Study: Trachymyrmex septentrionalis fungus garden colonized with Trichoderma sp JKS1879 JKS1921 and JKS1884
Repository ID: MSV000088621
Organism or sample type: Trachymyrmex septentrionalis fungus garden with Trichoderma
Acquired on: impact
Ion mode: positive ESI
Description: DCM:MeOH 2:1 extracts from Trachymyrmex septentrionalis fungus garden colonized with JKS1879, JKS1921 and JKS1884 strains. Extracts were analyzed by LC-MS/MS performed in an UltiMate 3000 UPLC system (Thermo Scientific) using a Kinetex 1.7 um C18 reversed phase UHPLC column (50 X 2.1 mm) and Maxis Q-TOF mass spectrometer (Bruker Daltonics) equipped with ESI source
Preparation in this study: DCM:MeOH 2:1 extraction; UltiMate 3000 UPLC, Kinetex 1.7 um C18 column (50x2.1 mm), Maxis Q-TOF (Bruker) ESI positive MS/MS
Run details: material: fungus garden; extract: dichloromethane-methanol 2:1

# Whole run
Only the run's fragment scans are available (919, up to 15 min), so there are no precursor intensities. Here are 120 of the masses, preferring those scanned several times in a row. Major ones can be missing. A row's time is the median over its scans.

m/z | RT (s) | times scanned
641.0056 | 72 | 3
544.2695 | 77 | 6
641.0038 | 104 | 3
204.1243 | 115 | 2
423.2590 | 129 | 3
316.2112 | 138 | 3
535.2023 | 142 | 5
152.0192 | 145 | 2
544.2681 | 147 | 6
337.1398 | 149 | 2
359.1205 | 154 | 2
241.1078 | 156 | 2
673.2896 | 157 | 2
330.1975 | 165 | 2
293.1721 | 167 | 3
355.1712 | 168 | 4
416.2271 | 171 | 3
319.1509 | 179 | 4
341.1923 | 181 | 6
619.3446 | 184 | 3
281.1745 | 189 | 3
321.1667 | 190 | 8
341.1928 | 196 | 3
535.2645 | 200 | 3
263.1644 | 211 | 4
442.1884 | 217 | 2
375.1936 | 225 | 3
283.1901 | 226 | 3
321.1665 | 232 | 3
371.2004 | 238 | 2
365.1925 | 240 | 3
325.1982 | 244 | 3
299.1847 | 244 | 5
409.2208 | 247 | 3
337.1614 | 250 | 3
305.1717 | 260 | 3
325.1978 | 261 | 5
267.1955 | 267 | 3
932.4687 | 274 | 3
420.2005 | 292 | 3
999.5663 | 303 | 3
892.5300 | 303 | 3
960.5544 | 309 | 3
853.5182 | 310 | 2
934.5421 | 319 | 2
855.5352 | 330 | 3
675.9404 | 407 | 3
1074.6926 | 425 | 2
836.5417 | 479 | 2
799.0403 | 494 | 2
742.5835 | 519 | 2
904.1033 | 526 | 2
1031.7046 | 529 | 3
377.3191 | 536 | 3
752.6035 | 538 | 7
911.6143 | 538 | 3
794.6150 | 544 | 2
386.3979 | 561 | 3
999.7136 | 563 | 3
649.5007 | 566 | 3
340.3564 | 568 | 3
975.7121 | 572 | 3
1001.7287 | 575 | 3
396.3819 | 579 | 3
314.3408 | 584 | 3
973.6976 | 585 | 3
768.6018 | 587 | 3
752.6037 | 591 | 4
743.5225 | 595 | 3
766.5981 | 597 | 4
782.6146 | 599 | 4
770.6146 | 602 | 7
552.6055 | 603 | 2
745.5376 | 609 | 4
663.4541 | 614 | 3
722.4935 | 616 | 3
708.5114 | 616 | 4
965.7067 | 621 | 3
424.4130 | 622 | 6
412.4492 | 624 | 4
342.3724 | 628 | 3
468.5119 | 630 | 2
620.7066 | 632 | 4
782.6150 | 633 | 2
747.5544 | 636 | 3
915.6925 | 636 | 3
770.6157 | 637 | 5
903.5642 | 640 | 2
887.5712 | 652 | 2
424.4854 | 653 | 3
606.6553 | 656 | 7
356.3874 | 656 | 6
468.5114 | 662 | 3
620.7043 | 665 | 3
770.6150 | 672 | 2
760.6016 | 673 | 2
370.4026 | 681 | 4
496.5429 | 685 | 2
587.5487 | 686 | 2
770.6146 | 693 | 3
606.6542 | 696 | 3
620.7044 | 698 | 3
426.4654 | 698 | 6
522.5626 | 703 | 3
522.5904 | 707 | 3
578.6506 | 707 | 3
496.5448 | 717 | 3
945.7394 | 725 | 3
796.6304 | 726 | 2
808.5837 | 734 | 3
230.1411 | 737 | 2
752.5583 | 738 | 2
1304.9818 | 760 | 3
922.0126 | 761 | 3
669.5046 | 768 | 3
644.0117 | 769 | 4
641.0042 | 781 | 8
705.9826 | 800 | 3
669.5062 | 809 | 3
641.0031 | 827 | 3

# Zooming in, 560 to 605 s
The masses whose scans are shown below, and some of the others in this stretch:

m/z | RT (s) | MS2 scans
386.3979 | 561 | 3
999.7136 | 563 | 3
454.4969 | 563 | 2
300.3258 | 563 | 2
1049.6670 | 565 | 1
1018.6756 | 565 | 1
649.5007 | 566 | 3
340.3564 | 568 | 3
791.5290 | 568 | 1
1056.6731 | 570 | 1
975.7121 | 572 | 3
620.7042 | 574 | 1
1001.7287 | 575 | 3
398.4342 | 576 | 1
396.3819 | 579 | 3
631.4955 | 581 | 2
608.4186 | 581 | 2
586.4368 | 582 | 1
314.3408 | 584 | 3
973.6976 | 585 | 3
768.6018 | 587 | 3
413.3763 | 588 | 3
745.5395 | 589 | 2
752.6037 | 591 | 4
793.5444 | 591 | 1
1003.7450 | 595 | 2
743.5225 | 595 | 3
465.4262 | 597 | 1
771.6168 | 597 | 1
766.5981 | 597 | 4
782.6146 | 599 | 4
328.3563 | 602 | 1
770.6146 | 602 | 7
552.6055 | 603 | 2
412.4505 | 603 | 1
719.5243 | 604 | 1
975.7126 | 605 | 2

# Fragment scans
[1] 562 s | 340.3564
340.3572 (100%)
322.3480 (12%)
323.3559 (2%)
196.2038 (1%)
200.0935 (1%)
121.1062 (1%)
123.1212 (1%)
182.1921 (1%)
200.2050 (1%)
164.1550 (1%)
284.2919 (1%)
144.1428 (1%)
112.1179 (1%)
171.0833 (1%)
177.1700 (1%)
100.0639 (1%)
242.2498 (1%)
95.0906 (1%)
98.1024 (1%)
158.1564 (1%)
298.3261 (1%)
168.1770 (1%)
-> Best ion formula, uncertain: C22H46NO+.
Peak formulas, by exact mass: 340.3572 = C22H46NO+ precursor; 322.3480 = C22H44N+ loss of H2O; 242.2498 = C15H32NO+ loss of C7H14; 182.1921 = C12H24N+ loss of C10H22O

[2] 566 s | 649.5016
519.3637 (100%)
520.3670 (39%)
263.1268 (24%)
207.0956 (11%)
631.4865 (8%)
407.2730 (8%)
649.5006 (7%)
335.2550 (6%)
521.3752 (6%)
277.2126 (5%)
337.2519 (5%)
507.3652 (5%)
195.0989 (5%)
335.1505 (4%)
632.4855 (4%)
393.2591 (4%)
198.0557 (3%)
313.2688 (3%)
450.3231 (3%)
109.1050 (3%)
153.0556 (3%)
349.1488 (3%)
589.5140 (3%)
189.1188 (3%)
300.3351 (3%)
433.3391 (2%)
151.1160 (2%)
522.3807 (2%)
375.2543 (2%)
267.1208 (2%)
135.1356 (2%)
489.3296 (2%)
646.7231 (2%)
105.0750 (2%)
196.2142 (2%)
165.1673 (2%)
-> Best ion formula, uncertain: C37H70NaO7+. This scan alone may not settle the call.

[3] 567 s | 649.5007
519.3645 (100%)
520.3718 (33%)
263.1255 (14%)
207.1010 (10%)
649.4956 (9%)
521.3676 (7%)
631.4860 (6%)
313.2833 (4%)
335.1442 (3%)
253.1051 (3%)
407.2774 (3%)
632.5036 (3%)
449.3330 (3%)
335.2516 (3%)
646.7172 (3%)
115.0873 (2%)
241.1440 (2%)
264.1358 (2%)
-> Best ion formula, uncertain: C37H70NaO7+. This scan alone may not settle the call.
Peak formulas, by exact mass: 519.3645 = C29H52NaO6+ loss of C8H18O; 263.1255 = C13H20NaO4+; 207.1010 = C10H16NaO3+

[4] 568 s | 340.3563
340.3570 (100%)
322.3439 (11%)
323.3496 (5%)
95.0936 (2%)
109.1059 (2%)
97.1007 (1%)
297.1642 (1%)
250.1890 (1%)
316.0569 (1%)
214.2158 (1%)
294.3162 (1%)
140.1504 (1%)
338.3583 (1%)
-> Ion formula C22H46NO+; adduct and structure open. This scan alone may not settle the call.

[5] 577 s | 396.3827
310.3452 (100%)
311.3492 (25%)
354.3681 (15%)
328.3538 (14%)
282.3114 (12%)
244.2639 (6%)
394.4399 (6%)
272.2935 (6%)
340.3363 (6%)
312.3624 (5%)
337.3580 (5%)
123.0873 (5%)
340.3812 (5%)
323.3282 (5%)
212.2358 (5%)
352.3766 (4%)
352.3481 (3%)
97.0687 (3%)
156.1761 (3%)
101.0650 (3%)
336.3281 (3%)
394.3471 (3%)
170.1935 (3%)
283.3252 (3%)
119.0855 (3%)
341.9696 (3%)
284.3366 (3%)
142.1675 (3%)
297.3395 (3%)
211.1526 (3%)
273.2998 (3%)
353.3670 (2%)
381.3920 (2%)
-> Best ion formula, uncertain: C25H50NO2+. This scan alone may not settle the call.

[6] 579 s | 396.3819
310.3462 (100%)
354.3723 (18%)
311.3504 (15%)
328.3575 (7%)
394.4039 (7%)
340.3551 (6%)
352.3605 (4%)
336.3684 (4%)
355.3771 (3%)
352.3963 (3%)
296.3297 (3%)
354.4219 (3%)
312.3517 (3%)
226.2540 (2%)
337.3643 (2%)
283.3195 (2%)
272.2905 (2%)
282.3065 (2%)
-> Best ion formula, uncertain: C25H50NO2+. This scan alone may not settle the call.
Peak formulas, by exact mass: 354.3723 = C23H48NO+ loss of C2H2O; 352.3605 = C23H46NO+ loss of C2H4O; 328.3575 = C21H46NO+ loss of C4H4O; 310.3462 = C21H44N+ loss of C4H6O2

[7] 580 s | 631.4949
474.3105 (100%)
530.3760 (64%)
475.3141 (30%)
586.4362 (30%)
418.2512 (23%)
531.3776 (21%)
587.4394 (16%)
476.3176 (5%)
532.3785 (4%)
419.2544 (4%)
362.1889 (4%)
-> Best ion formula, uncertain: C37H68NaO6+. This scan alone may not settle the call. Some main peaks are unassigned, so the spectrum may be mixed.

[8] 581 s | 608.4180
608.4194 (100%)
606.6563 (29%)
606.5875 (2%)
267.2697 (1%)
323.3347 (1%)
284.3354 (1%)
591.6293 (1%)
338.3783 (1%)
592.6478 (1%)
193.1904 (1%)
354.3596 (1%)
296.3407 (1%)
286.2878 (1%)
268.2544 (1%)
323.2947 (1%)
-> Best ion formula, uncertain: C36H60NNaO3P+. This ion alone may not settle the call.

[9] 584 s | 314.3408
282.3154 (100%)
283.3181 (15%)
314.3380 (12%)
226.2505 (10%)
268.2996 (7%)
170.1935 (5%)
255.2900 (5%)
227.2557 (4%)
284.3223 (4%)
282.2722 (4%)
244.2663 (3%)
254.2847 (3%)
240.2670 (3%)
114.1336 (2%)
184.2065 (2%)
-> Mass differences fit CH4O to 282.3154. Tentative formulas, best first: C20H44NO+, score 0.48.

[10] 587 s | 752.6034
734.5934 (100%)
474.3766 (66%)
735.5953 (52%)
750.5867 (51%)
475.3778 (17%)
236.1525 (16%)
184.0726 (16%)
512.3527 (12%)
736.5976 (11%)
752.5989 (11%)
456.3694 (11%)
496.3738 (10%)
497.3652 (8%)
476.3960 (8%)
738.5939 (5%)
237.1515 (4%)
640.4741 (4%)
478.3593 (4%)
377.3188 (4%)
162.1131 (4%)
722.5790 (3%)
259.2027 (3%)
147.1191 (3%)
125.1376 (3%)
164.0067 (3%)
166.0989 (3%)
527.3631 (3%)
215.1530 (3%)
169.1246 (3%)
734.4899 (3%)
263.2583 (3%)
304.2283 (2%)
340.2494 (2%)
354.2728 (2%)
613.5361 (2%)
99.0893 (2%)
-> Best ion formula, uncertain: C44H82NO8+. This spectrum alone may not be enough to confirm it.
Peak formulas, by exact mass: 752.5989 = C44H82NO8+ precursor; 738.5939 = C43H80NO8+ loss of CH2; 734.5934 = C44H80NO7+ loss of H2O; 476.3960 = C26H54NO6+; 474.3766 = C30H50O4+•; 456.3694 = C26H50NO5+; 237.1515 = C14H21O3+; 236.1525 = C10H22NO5+

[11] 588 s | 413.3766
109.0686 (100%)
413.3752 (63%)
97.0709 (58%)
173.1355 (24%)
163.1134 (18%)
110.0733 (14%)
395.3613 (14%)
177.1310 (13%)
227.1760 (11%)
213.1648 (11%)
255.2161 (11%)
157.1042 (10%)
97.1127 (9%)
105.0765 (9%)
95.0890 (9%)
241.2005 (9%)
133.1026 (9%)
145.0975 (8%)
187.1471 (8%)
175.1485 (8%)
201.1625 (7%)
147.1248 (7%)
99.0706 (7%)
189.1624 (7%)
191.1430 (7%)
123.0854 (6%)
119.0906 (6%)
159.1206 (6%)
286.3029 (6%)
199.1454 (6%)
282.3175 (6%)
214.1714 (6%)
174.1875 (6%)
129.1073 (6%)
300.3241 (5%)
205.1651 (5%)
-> By mass alone: 174.1875 C10H24NO+, 163.1134 C11H15O+, 147.1248 C5H15N4O+, 145.0975 C6H13N2O2+, 133.1026 C10H13+.

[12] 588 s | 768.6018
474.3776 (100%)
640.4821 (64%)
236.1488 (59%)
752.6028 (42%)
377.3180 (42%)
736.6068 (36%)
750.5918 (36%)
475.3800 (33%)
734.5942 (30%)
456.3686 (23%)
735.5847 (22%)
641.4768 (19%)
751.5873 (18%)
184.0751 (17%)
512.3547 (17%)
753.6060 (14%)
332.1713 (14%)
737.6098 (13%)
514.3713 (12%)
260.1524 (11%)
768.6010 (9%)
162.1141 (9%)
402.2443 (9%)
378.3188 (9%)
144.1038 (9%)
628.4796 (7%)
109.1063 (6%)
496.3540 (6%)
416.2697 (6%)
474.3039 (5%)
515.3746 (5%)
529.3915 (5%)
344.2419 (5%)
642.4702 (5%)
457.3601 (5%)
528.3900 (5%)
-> By mass alone: 162.1141 C7H16NO3+, 144.1038 C7H14NO2+.

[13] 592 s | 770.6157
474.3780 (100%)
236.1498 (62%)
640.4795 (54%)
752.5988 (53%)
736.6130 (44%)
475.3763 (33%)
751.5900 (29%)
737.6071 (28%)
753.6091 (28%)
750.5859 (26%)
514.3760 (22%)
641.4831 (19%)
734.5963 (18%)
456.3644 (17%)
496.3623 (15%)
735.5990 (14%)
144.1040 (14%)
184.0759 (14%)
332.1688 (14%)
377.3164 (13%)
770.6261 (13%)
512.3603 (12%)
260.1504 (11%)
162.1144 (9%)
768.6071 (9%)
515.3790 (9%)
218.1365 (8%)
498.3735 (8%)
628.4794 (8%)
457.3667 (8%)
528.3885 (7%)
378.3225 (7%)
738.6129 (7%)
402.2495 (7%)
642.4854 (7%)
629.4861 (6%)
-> Mass differences fit 2 H2O to 734.5963. By mass alone: 144.1040 C7H14NO2+.

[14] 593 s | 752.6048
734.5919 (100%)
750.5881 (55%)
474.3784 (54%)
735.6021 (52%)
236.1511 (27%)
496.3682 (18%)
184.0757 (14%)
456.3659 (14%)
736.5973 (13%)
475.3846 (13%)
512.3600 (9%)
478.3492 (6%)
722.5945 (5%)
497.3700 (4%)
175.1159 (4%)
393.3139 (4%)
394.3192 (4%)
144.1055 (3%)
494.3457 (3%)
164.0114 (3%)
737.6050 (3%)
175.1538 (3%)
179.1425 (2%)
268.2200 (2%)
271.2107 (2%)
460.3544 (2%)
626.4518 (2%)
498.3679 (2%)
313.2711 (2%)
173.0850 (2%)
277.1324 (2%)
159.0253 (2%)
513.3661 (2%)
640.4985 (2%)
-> Tentative formulas, best first: C44H82NO8+, score 0.87. If right, neutral C44H81NO8, [M+H]+. Under C44H82NO8+: fragments: 734.5919 C44H80NO7+, 722.5945 C43H80NO7+, 512.3600 C28H50NO7+, 496.3682 C28H50NO6+, 474.3784 C26H52NO6+, 236.1511 C10H22NO5+, 184.0757 C12H10NO+.

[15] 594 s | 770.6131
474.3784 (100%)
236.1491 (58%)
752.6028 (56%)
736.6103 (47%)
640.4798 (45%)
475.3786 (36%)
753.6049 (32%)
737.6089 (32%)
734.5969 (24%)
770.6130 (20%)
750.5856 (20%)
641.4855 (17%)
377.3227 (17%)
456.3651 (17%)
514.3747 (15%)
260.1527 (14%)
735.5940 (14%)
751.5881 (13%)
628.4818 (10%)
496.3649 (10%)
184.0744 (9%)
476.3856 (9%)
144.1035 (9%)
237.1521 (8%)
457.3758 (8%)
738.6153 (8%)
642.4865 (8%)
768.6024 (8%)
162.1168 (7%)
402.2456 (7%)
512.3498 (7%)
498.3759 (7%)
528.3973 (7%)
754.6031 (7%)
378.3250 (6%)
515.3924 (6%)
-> Mass differences fit 2 H2O to 734.5969. By mass alone: 144.1035 C7H14NO2+.

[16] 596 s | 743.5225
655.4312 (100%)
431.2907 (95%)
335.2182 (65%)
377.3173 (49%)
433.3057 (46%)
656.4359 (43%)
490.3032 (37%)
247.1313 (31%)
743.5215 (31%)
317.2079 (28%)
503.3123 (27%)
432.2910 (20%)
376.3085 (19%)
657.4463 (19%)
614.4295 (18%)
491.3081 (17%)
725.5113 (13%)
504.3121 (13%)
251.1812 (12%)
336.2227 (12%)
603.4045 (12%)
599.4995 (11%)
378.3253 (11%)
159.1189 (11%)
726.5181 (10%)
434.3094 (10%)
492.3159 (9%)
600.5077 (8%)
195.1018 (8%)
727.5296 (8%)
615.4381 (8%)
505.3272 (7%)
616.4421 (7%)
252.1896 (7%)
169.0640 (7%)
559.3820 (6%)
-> By mass alone: 159.1189 C12H15+. Tentative formulas, best first: C43H71N2O8+, score 0.11.

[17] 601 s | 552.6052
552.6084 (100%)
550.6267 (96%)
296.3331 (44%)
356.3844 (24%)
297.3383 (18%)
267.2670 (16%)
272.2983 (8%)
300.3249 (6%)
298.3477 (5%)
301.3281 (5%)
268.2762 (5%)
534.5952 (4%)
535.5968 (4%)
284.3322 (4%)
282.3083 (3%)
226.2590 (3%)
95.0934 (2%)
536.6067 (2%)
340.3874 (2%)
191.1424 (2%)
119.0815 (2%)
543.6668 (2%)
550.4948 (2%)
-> Best ion formula, uncertain: C37H78NO+.

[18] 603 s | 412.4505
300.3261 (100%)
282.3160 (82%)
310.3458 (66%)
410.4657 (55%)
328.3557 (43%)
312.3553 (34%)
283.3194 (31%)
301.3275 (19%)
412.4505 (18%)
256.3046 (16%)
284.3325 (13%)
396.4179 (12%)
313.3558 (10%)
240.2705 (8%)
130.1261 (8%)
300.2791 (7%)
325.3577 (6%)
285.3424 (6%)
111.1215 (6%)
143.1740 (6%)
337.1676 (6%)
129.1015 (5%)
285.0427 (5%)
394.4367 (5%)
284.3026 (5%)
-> Best ion formula, uncertain: C27H58NO+. This scan alone may not settle the call.

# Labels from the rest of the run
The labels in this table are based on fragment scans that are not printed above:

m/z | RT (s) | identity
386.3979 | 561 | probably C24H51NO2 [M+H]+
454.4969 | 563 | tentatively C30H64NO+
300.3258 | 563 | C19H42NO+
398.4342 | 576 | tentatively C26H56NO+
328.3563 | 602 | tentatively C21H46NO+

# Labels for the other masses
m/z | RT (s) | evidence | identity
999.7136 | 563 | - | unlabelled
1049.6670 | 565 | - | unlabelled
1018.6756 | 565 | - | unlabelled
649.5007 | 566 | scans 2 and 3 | tentatively C37H70NaO7+
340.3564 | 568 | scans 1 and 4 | tentatively C22H46NO+
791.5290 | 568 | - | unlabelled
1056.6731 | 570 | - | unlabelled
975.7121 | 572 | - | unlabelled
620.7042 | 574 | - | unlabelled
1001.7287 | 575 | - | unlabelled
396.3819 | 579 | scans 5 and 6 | tentatively C25H50NO2+
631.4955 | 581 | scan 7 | tentatively C37H68NaO6+ (the spectrum may be mixed)
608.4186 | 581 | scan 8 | tentatively C36H60NNaO3P+
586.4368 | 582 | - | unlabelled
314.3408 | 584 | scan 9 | unlabelled
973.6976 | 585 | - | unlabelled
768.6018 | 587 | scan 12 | unlabelled
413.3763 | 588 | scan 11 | unlabelled
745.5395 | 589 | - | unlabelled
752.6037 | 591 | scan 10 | tentatively C44H82NO8+
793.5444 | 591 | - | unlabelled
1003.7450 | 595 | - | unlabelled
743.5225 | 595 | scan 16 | unlabelled
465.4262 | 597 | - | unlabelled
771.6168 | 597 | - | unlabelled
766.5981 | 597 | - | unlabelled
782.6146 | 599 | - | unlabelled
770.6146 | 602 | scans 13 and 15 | unlabelled
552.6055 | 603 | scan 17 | tentatively C37H78NO+
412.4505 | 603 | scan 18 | tentatively C27H58NO+
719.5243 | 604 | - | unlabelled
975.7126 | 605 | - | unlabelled